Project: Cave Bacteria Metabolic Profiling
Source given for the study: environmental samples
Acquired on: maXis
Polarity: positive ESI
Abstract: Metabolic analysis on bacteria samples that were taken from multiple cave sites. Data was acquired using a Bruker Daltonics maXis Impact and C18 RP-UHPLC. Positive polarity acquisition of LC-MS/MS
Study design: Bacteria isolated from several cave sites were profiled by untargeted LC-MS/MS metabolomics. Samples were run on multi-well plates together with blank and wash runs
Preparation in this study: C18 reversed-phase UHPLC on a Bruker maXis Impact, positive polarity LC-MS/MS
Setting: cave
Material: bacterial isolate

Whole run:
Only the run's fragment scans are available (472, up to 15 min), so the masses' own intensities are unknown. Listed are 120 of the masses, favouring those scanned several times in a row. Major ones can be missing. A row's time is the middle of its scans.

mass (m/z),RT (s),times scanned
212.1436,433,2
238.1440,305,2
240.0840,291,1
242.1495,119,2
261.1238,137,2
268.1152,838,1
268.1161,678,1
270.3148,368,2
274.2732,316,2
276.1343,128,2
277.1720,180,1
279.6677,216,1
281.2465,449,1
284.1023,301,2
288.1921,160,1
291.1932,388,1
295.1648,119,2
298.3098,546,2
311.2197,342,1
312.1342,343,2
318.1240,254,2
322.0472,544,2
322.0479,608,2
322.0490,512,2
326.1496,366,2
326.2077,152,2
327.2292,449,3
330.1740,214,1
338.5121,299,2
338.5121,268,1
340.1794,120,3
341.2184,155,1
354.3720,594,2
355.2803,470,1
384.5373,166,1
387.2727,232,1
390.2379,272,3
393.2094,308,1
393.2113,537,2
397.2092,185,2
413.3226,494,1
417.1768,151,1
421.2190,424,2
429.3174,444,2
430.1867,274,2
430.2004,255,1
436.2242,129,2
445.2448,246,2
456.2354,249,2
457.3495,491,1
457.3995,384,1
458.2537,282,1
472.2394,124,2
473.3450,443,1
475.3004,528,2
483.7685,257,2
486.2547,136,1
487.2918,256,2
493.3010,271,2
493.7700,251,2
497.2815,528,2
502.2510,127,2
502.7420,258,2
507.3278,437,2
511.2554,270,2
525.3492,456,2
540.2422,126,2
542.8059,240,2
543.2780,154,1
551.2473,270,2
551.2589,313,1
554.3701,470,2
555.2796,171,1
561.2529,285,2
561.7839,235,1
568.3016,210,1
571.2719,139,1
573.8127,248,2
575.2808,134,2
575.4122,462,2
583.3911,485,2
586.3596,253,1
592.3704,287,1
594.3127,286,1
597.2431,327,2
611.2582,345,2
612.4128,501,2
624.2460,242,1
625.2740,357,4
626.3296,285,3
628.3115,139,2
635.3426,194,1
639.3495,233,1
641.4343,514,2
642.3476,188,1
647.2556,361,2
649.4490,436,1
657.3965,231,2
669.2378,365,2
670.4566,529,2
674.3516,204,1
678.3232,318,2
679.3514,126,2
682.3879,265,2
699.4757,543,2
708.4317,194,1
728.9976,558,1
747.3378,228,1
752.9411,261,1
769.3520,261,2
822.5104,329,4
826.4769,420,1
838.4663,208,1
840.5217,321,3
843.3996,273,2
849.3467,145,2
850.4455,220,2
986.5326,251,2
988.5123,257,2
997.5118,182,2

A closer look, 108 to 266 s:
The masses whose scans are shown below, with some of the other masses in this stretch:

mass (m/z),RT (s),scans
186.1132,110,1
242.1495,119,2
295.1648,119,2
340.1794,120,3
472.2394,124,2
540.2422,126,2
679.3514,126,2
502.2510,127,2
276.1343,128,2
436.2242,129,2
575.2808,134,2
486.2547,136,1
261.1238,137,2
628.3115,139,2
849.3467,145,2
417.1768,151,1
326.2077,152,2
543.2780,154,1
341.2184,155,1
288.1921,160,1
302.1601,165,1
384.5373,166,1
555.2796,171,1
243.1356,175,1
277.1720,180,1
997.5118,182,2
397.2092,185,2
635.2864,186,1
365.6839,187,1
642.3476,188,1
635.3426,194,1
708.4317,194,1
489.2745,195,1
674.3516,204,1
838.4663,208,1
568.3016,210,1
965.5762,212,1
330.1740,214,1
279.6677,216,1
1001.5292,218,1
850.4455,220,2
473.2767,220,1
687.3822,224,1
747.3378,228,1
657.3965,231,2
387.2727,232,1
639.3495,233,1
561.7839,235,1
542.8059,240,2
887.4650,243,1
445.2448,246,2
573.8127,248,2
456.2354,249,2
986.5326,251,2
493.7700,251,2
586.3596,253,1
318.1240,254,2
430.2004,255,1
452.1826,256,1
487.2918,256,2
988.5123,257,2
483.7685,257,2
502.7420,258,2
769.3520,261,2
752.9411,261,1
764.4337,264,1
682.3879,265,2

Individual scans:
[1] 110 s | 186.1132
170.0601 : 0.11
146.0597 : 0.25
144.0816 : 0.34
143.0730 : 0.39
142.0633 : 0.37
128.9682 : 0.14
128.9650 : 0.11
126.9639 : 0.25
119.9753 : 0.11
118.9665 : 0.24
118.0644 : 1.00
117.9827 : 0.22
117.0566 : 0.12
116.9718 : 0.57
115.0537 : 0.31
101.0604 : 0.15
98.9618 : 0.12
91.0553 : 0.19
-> Best ion formula, uncertain: C9H16NO3+. This scan alone may not settle the call. Some main peaks are unassigned, so the spectrum may be mixed.

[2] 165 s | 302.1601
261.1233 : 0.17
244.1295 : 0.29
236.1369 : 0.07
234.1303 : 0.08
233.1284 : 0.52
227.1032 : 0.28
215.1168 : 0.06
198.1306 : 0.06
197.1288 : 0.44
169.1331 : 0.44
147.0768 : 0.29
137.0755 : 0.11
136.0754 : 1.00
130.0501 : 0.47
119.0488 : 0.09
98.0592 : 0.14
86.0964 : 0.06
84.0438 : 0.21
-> Fragments with one fitting formula: 86.0964 C5H12N+.

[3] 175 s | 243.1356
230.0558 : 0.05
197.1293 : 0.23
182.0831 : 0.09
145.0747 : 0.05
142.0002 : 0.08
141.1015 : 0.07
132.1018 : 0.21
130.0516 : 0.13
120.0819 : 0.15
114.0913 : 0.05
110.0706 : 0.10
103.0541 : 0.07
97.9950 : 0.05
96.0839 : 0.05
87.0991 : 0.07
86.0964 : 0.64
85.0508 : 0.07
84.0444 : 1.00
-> Best ion formula, uncertain: C11H19N2O4+. Class: Carboxylic acids and derivatives.
Fragment ions: 84.0444 C4H6NO+; 86.0964 C5H12N+; 103.0541 C8H7+; 114.0913 C6H12NO+; 120.0819 C8H10N+; 130.0516 C5H8NO3+; 132.1018 C6H14NO2+; 141.1015 C7H13N2O+; 145.0747 C9H9N2+; 182.0831 C9H12NO3+; 197.1293 C10H17N2O2+
Candidates for C11H18N2O4 [M+H]+, with the chance of each: Pyroglutamylleucine, CC(C)CC(NC(=O)C1CCC(=O)N1)C(=O)O: 0.15; none of these: 0.85

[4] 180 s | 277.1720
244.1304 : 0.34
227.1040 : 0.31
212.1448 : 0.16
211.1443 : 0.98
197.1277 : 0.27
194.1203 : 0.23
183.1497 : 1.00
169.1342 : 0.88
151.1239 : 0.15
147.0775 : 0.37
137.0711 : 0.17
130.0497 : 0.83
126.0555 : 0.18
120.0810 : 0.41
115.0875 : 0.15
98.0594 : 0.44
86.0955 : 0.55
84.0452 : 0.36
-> Fragments with one fitting formula: 151.1239 C9H15N2+, 115.0875 C5H11N2O+, 86.0955 C5H12N+, 84.0452 C4H6NO+. Possible markers: 86.0955 (leucine or isoleucine immonium), 84.0452 (glutamate or glutamine fragment).

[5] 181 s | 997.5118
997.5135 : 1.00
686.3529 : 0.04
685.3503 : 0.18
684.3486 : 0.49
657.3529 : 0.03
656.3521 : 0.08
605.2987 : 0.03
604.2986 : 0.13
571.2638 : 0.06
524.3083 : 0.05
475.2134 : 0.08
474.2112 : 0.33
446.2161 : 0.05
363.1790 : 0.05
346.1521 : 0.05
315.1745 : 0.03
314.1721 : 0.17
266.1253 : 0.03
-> Ion C46H69N12O13+, likely [M+H]+ of C46H68N12O13; structure open.
Candidates for C46H68N12O13 [M+H]+, with the chance of each: CC(C)CC(NC(=O)C1CCCN1C(=O)C(CCC(N)=O)NC(=O)C(Cc1cnc[nH]1)NC(=O)C1CCCN1C(=O)C1CCC(=O)N1)C(=O)N1CCCC1C(=O)N1CCCC1C(=O)NC(C(=O)O)C(C)O (in silico): 0.08; CCC(C)C(NC(=O)C1CCCN1C(=O)C(CCC(N)=O)NC(=O)C(Cc1cnc[nH]1)NC(=O)C1CCCN1C(=O)C1CCC(=O)N1)C(=O)N1CCCC1C(=O)N1CCCC1C(=O)NC(C(=O)O)C(C)O (in silico): 0.03; none of these: 0.89

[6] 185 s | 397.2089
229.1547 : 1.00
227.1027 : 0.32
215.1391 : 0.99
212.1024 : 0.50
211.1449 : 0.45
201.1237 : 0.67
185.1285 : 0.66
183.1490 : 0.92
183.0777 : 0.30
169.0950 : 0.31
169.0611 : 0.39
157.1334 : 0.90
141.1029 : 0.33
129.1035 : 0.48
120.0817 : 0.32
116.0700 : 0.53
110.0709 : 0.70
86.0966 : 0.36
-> Ion C18H29N4O6+, likely [M+H]+ of C18H28N4O6; structure open. This scan alone may not settle the call.
Fragment ions: 86.0966 C5H12N+; 110.0709 C5H8N3+; 116.0700 C5H10NO2+; 120.0817 C8H10N+; 129.1035 C6H13N2O+; 141.1029 C7H13N2O+; 157.1334 C8H17N2O+; 169.0611 C7H9N2O3+; 183.0777 C8H11N2O3+; 183.1490 C10H19N2O+; 185.1285 C9H17N2O2+; 201.1237 C9H17N2O3+; 211.1449 C11H19N2O2+; 212.1024 C9H14N3O3+; 215.1391 C10H19N2O3+; 227.1027 C10H15N2O4+; 229.1547 C11H21N2O3+

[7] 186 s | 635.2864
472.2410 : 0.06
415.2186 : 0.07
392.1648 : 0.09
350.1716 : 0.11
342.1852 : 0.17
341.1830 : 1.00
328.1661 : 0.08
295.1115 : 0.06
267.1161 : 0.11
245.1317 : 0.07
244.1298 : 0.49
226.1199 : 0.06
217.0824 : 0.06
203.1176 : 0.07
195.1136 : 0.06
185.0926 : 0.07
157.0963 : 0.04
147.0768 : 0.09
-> Ion C29H43N6O8S+, likely [M+H]+ of C29H42N6O8S; structure open.
Fragment ions: 147.0768 C5H11N2O3+; 157.0963 C7H13N2O2+; 185.0926 C8H13N2O3+; 195.1136 C10H15N2O2+; 203.1176 C12H15N2O+; 244.1298 C10H18N3O4+
Candidates for C29H42N6O8S [M+H]+, with the chance of each: CS(=O)CCC(N)C(=O)NC(Cc1ccccc1)C(=O)N1CCCC1C(=O)N1CCCC1C(=O)NC(CCC(N)=O)C(=O)O (in silico): 0.10; none of these: 0.90

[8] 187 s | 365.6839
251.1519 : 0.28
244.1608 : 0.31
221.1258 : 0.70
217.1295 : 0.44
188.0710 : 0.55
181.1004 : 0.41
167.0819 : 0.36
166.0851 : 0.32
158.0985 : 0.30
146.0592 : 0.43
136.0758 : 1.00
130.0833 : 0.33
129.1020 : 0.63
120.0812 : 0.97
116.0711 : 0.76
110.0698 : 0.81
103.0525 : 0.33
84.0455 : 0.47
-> Fragments with one fitting formula: 116.0711 C5H10NO2+, 84.0455 C4H6NO+. Possible markers: 84.0455 (glutamate or glutamine fragment).

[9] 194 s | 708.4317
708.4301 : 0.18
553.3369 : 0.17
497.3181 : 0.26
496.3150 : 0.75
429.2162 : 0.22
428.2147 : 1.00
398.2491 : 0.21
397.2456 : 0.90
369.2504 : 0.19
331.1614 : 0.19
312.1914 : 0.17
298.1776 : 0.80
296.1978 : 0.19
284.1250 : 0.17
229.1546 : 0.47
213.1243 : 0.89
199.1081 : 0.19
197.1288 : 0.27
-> [M+H]+ of C34H57N7O9; probably CC(C)C(NC(=O)C(NC(=O)C1CCCN1C(=O)C(N)C(C)O)C(C)C)C(=O)NC(C(=O)N1CCCC1C(=O)N1CCCC1C(=O)O)C(C)C or a near isomer. Class: Polypeptides. This scan alone may not settle the call.
Fragment ions: 197.1288 C10H17N2O2+; 199.1081 C9H15N2O3+; 213.1243 C10H17N2O3+; 229.1546 C11H21N2O3+; 708.4301 C34H58N7O9+ precursor

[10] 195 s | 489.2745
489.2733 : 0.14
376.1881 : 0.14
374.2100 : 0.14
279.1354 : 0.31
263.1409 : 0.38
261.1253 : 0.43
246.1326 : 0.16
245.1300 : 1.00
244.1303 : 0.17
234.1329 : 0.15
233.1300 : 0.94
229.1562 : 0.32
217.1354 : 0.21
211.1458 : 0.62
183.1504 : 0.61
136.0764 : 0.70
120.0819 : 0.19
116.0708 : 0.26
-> Tentatively CC(C)CC(N)C(=O)N1CCCC1C(=O)NC(Cc1ccc(O)cc1)C(=O)N1CCCC1C(=O)O or a related isomer (C25H36N4O6, [M+H]+). Class: Polypeptides.
Fragment ions: 116.0708 C5H10NO2+; 120.0819 C8H10N+; 136.0764 C8H10NO+; 183.1504 C10H19N2O+; 217.1354 C13H17N2O+; 244.1303 C10H18N3O4+; 374.2100 C20H28N3O4+; 489.2733 C25H37N4O6+ precursor
Candidates for C25H36N4O6 [M+H]+, with the chance of each: CC(C)CC(N)C(=O)N1CCCC1C(=O)NC(Cc1ccc(O)cc1)C(=O)N1CCCC1C(=O)O: 0.18; CCC(C)C(N)C(=O)N1CCCC1C(=O)NC(Cc1ccc(O)cc1)C(=O)N1CCCC1C(=O)O (in silico): 0.04; none of these: 0.78

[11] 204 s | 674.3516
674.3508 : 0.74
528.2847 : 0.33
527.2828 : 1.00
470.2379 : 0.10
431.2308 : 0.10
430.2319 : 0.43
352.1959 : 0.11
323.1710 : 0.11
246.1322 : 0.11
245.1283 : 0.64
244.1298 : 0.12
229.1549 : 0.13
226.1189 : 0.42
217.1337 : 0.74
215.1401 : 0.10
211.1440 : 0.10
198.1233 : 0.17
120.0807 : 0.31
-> [M+H]+ of C32H47N7O9; probably CC(C)C(NC(=O)C(CO)NC(=O)C(CCC(N)=O)NC(=O)C1CCCN1C(=O)C1CCCN1C(=O)C(N)Cc1ccccc1)C(=O)O or a near isomer. Class: Polypeptides.
Fragment ions: 120.0807 C8H10N+; 198.1233 C9H16N3O2+; 211.1440 C11H19N2O2+; 215.1401 C10H19N2O3+; 217.1337 C13H17N2O+; 226.1189 C10H16N3O3+; 229.1549 C11H21N2O3+; 245.1283 C14H17N2O2+; 674.3508 C32H48N7O9+ precursor

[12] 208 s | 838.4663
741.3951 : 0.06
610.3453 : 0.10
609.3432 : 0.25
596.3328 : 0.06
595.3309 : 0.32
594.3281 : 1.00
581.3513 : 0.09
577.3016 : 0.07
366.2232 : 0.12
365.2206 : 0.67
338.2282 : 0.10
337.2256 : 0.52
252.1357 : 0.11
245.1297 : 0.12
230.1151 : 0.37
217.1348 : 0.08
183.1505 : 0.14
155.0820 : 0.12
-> Ion C38H64N9O12+, likely [M+H]+ of C38H63N9O12; structure open. Class: Polypeptides. This scan alone may not settle the call.
Fragment ions: 155.0820 C7H11N2O2+; 183.1505 C10H19N2O+; 217.1348 C13H17N2O+
Candidates for C38H63N9O12 [M+H]+, with the chance of each: CC(C)CC(NC(=O)C(NC(=O)C1CCCN1C(=O)C(CCC(=O)O)NC(=O)C(N)CCC(N)=O)C(C)C)C(=O)NCC(=O)N1CCCC1C(=O)NC(C(=O)O)C(C)C: 0.10; none of these: 0.90

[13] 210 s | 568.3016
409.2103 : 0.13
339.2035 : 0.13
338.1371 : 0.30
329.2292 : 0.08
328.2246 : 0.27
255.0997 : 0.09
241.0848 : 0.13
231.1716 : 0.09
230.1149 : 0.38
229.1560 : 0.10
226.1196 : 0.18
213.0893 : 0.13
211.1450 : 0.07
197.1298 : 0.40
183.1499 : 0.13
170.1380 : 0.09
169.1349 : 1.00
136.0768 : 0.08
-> Ion C26H42N5O9+, likely [M+H]+ of C26H41N5O9; structure open. This scan alone may not settle the call.
Fragment ions: 136.0768 C8H10NO+; 169.1349 C9H17N2O+; 183.1499 C10H19N2O+; 197.1298 C10H17N2O2+; 211.1450 C11H19N2O2+; 226.1196 C10H16N3O3+; 229.1560 C11H21N2O3+; 230.1149 C9H16N3O4+; 231.1716 C11H23N2O3+; 338.1371 C15H20N3O6+

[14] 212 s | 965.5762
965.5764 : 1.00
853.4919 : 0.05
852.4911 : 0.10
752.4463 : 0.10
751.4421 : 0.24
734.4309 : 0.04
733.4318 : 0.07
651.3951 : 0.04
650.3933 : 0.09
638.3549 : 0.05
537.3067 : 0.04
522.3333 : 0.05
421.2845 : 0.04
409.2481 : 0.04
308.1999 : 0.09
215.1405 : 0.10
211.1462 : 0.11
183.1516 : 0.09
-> Ion C45H77N10O13+, likely [M+H]+ of C45H76N10O13; structure open. Class: Polypeptides.
Fragment ions: 215.1405 C10H19N2O3+; 965.5764 C45H77N10O13+ precursor
Candidates for C45H76N10O13 [M+H]+, with the chance of each: CCC(C)C(N)C(=O)N1CCCC1C(=O)N1CCCC1C(=O)NC(CC(C)C)C(=O)NC(C(=O)NC(CCC(N)=O)C(=O)NC(C(=O)N1CCCC1C(=O)NC(C(=O)O)C(C)C)C(C)O)C(C)O: 0.51; none of these: 0.49

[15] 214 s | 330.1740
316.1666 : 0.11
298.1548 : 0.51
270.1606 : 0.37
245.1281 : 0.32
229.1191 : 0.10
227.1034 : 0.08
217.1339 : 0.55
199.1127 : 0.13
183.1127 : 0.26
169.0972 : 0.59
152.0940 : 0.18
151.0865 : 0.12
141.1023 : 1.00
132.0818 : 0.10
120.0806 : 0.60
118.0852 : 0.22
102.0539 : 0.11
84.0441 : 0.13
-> Fragments with one fitting formula: 118.0852 C5H12NO2+, 102.0539 C4H8NO2+.

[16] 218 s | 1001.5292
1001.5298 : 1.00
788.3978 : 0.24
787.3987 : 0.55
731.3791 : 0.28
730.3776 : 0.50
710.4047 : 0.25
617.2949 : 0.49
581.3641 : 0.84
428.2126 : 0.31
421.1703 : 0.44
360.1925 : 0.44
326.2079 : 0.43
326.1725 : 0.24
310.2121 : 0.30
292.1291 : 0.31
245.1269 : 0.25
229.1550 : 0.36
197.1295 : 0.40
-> Tentatively CC(C)CC(NC(=O)C(NC(=O)C1CCCN1C(=O)C(CCC(=O)O)NC(=O)C(CCC(N)=O)NC(=O)C(N)Cc1ccc(O)cc1)C(C)C)C(=O)NCC(=O)N1CCCC1C(=O)NC(C(=O)O)C(C)C or a related isomer (C47H72N10O14, [M+H]+).
Fragment ions: 197.1295 C10H17N2O2+; 229.1550 C11H21N2O3+; 1001.5298 C47H73N10O14+ precursor
Candidates for C47H72N10O14 [M+H]+, with the chance of each: CC(C)CC(NC(=O)C(NC(=O)C1CCCN1C(=O)C(CCC(=O)O)NC(=O)C(CCC(N)=O)NC(=O)C(N)Cc1ccc(O)cc1)C(C)C)C(=O)NCC(=O)N1CCCC1C(=O)NC(C(=O)O)C(C)C: 0.43; none of these: 0.57

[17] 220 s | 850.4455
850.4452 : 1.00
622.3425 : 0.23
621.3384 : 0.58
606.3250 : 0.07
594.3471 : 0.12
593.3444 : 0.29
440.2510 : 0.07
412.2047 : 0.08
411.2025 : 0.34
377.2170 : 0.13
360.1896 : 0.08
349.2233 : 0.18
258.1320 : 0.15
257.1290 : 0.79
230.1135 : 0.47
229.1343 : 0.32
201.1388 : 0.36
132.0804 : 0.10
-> Best ion formula, uncertain: C42H60N9O10+.
Fragment ions: 132.0804 C9H10N+; 201.1388 C13H17N2+; 850.4452 C42H60N9O10+ precursor

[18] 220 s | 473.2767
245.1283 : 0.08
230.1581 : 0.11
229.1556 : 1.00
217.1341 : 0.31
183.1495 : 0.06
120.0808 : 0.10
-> Ion C25H37N4O5+, likely [M+H]+ of C25H36N4O5; structure open. Class: Polypeptides.
Fragment ions: 120.0808 C8H10N+; 183.1495 C10H19N2O+; 217.1341 C13H17N2O+; 229.1556 C11H21N2O3+; 245.1283 C14H17N2O2+
Candidates for C25H36N4O5 [M+H]+, with the chance of each: CCC(C)C(NC(=O)C1CCCN1C(=O)C(Cc1ccccc1)NC(=O)C1CCCN1)C(=O)O (in silico): 0.19; CC(C)CC(NC(=O)C1CCCN1C(=O)C(Cc1ccccc1)NC(=O)C1CCCN1)C(=O)O (in silico): 0.03; none of these: 0.78

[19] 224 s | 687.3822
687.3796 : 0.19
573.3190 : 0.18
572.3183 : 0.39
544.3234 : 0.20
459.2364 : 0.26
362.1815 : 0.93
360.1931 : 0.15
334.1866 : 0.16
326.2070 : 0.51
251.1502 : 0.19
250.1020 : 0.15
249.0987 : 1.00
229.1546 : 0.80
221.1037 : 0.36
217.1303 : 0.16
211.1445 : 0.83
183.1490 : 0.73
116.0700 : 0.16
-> Ion C33H51N8O8+, likely [M+H]+ of C33H50N8O8; structure open. Class: Polypeptides.
Fragment ions: 116.0700 C5H10NO2+; 183.1490 C10H19N2O+; 211.1445 C11H19N2O2+; 217.1303 C8H17N4O3+; 687.3796 C33H51N8O8+ precursor

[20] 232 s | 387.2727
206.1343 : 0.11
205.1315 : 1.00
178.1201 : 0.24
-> Composition C20H36N4NaO2+; not identified further.
Fragment ions: 178.1201 C9H17NNaO+

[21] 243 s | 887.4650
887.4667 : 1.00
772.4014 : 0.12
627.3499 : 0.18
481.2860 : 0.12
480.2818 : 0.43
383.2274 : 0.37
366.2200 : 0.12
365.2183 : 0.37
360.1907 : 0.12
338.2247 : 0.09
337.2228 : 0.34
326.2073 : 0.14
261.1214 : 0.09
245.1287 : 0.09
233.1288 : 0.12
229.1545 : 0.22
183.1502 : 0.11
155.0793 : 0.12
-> Ion C46H63N8O10+, likely [M+H]+ of C46H62N8O10; structure open. Class: Carboxylic acids and derivatives.
Fragment ions: 183.1502 C10H19N2O+; 233.1288 C13H17N2O2+; 887.4667 C46H63N8O10+ precursor
Candidates for C46H62N8O10 [M+H]+, with the chance of each: CCC(C)C(NC(=O)C1CCCN1C(=O)CNC(=O)C1CCCN1C(=O)C(Cc1ccccc1)NC(=O)C1CCCN1C(=O)C(N)Cc1ccc(O)cc1)C(=O)N1CCCC1C(=O)O: 0.38; CC(C)CC(NC(=O)C1CCCN1C(=O)CNC(=O)C1CCCN1C(=O)C(Cc1ccccc1)NC(=O)C1CCCN1C(=O)C(N)Cc1ccc(O)cc1)C(=O)N1CCCC1C(=O)O (in silico): 0.03; none of these: 0.59

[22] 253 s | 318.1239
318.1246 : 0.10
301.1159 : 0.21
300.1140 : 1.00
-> Best ion formula, uncertain: C19H16N3O2+.
Fragment ions: 300.1140 C19H14N3O+; 318.1246 C19H16N3O2+ precursor

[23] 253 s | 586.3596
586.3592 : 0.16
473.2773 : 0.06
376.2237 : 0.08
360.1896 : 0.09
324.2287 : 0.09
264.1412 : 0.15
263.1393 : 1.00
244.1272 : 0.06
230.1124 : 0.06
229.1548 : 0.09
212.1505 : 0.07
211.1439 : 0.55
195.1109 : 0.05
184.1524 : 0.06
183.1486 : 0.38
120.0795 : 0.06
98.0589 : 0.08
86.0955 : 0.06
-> Ion C31H48N5O6+, likely [M+H]+ of C31H47N5O6; structure open.
Fragment ions: 86.0955 C5H12N+; 120.0795 C8H10N+; 183.1486 C10H19N2O+; 211.1439 C11H19N2O2+; 212.1505 C9H18N5O+; 229.1548 C11H21N2O3+; 263.1393 C14H19N2O3+; 586.3592 C31H48N5O6+ precursor
Candidates for C31H47N5O6 [M+H]+, with the chance of each: CC(C)CC(N)C(=O)N1CCCC1C(=O)NC(CC(C)C)C(=O)N1CCCC1C(=O)NC(Cc1ccccc1)C(=O)O: 0.10; CCC(C)C(NC(=O)C1CCCN1C(=O)C(N)CC(C)C)C(=O)N1CCCC1C(=O)NC(Cc1ccccc1)C(=O)O (in silico): 0.03; none of these: 0.87

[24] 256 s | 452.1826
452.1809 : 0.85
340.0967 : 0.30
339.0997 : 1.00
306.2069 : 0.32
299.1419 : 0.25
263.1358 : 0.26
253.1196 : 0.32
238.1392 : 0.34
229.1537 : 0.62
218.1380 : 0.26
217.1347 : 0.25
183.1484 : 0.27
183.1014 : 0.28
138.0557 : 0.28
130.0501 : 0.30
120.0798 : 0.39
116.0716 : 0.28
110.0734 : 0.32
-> Best ion formula, uncertain: C19H31N3NaO6S+. This ion alone may not settle the call.
Fragment ions: 116.0716 C5H10NO2+; 130.0501 C5H8NO3+; 138.0557 C7H8NO2+; 218.1380 C10H20NO4+; 263.1358 C12H20N2NaO3+; 452.1809 C19H31N3NaO6S+ precursor

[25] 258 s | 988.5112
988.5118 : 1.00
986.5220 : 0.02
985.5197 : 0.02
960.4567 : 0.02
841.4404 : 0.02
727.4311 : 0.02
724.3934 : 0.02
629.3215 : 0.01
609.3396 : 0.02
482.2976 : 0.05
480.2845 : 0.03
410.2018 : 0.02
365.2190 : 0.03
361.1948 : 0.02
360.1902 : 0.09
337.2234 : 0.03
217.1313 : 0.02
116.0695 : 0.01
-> Fragments with one fitting formula: 116.0695 C5H10NO2+.

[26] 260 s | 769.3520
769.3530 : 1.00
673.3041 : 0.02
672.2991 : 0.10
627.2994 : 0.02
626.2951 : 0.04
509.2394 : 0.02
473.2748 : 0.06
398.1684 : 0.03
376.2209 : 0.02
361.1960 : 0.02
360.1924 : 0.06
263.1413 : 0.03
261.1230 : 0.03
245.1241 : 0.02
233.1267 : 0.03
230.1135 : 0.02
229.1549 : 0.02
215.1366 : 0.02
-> Ion C39H50N6NaO9+, likely [M+Na]+ of C39H50N6O9; structure open. This ion alone may not settle the call.
Fragment ions: 215.1366 C8H20N2NaO3+; 769.3530 C39H50N6NaO9+ precursor

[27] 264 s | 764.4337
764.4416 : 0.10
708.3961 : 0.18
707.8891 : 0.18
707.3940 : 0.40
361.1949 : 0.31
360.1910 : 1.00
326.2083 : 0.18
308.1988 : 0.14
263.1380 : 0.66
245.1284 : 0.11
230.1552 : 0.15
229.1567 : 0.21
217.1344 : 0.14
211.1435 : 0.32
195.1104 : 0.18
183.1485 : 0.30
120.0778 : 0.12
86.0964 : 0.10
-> Fragments with one fitting formula: 86.0964 C5H12N+.

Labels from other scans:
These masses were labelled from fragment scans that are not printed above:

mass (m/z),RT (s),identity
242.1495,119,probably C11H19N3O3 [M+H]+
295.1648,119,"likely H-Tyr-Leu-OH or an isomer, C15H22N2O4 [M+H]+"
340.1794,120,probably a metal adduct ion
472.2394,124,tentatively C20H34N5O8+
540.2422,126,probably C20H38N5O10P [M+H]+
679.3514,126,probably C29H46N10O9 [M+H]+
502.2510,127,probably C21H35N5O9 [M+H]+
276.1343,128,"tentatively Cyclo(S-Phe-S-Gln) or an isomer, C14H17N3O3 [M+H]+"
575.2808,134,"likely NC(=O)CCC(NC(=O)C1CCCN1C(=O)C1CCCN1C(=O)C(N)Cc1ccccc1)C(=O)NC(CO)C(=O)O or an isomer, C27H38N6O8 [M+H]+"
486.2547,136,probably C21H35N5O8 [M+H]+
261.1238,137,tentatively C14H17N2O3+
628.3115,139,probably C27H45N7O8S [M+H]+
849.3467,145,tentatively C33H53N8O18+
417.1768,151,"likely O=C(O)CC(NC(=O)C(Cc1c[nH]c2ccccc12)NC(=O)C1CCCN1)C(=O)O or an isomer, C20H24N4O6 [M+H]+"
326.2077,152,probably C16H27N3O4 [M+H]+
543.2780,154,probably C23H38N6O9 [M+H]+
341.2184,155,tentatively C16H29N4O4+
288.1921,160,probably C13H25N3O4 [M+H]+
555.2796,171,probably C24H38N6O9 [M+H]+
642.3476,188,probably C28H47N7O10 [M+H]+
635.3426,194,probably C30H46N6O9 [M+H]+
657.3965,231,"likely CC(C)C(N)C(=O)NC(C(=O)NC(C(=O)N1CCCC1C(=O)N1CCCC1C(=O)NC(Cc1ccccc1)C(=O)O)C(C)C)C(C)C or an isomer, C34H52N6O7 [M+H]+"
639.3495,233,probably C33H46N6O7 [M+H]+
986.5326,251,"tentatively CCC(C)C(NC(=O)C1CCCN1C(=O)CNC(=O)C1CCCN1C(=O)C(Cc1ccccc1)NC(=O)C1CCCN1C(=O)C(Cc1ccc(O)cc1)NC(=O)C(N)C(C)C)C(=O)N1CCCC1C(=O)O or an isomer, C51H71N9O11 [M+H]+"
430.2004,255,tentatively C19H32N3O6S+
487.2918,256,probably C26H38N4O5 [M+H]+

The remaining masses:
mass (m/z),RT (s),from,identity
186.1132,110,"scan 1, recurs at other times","tentatively C9H16NO3+ (the spectrum may be mixed) (perhaps background, or a peak's tail)"
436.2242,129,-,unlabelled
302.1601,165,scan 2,unlabelled
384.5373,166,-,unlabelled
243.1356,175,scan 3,tentatively C11H19N2O4+
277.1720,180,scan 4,unlabelled
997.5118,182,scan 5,probably C46H68N12O13 [M+H]+
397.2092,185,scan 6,probably C18H28N4O6 [M+H]+
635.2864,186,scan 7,probably C29H42N6O8S [M+H]+
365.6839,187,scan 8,unlabelled
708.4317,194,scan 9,"likely CC(C)C(NC(=O)C(NC(=O)C1CCCN1C(=O)C(N)C(C)O)C(C)C)C(=O)NC(C(=O)N1CCCC1C(=O)N1CCCC1C(=O)O)C(C)C or an isomer, C34H57N7O9 [M+H]+"
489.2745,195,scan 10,"tentatively CC(C)CC(N)C(=O)N1CCCC1C(=O)NC(Cc1ccc(O)cc1)C(=O)N1CCCC1C(=O)O or an isomer, C25H36N4O6 [M+H]+"
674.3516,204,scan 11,"likely CC(C)C(NC(=O)C(CO)NC(=O)C(CCC(N)=O)NC(=O)C1CCCN1C(=O)C1CCCN1C(=O)C(N)Cc1ccccc1)C(=O)O or an isomer, C32H47N7O9 [M+H]+"
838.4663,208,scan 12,probably C38H63N9O12 [M+H]+
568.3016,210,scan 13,probably C26H41N5O9 [M+H]+
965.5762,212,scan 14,probably C45H76N10O13 [M+H]+
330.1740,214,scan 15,unlabelled
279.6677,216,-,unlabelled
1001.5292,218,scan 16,"tentatively CC(C)CC(NC(=O)C(NC(=O)C1CCCN1C(=O)C(CCC(=O)O)NC(=O)C(CCC(N)=O)NC(=O)C(N)Cc1ccc(O)cc1)C(C)C)C(=O)NCC(=O)N1CCCC1C(=O)NC(C(=O)O)C(C)C or an isomer, C47H72N10O14 [M+H]+"
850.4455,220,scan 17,tentatively C42H60N9O10+
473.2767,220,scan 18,probably C25H36N4O5 [M+H]+
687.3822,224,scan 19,probably C33H50N8O8 [M+H]+
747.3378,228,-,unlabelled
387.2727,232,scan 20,C20H36N4NaO2+
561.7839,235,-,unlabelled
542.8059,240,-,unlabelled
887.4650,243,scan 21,probably C46H62N8O10 [M+H]+
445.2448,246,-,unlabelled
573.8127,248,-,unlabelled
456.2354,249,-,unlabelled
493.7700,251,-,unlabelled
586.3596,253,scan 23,probably C31H47N5O6 [M+H]+
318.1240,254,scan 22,tentatively C19H16N3O2+
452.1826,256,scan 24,tentatively C19H31N3NaO6S+
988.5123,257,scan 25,unlabelled
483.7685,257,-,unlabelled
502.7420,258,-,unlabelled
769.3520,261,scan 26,probably C39H50N6O9 [M+Na]+
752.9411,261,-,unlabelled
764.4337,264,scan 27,unlabelled
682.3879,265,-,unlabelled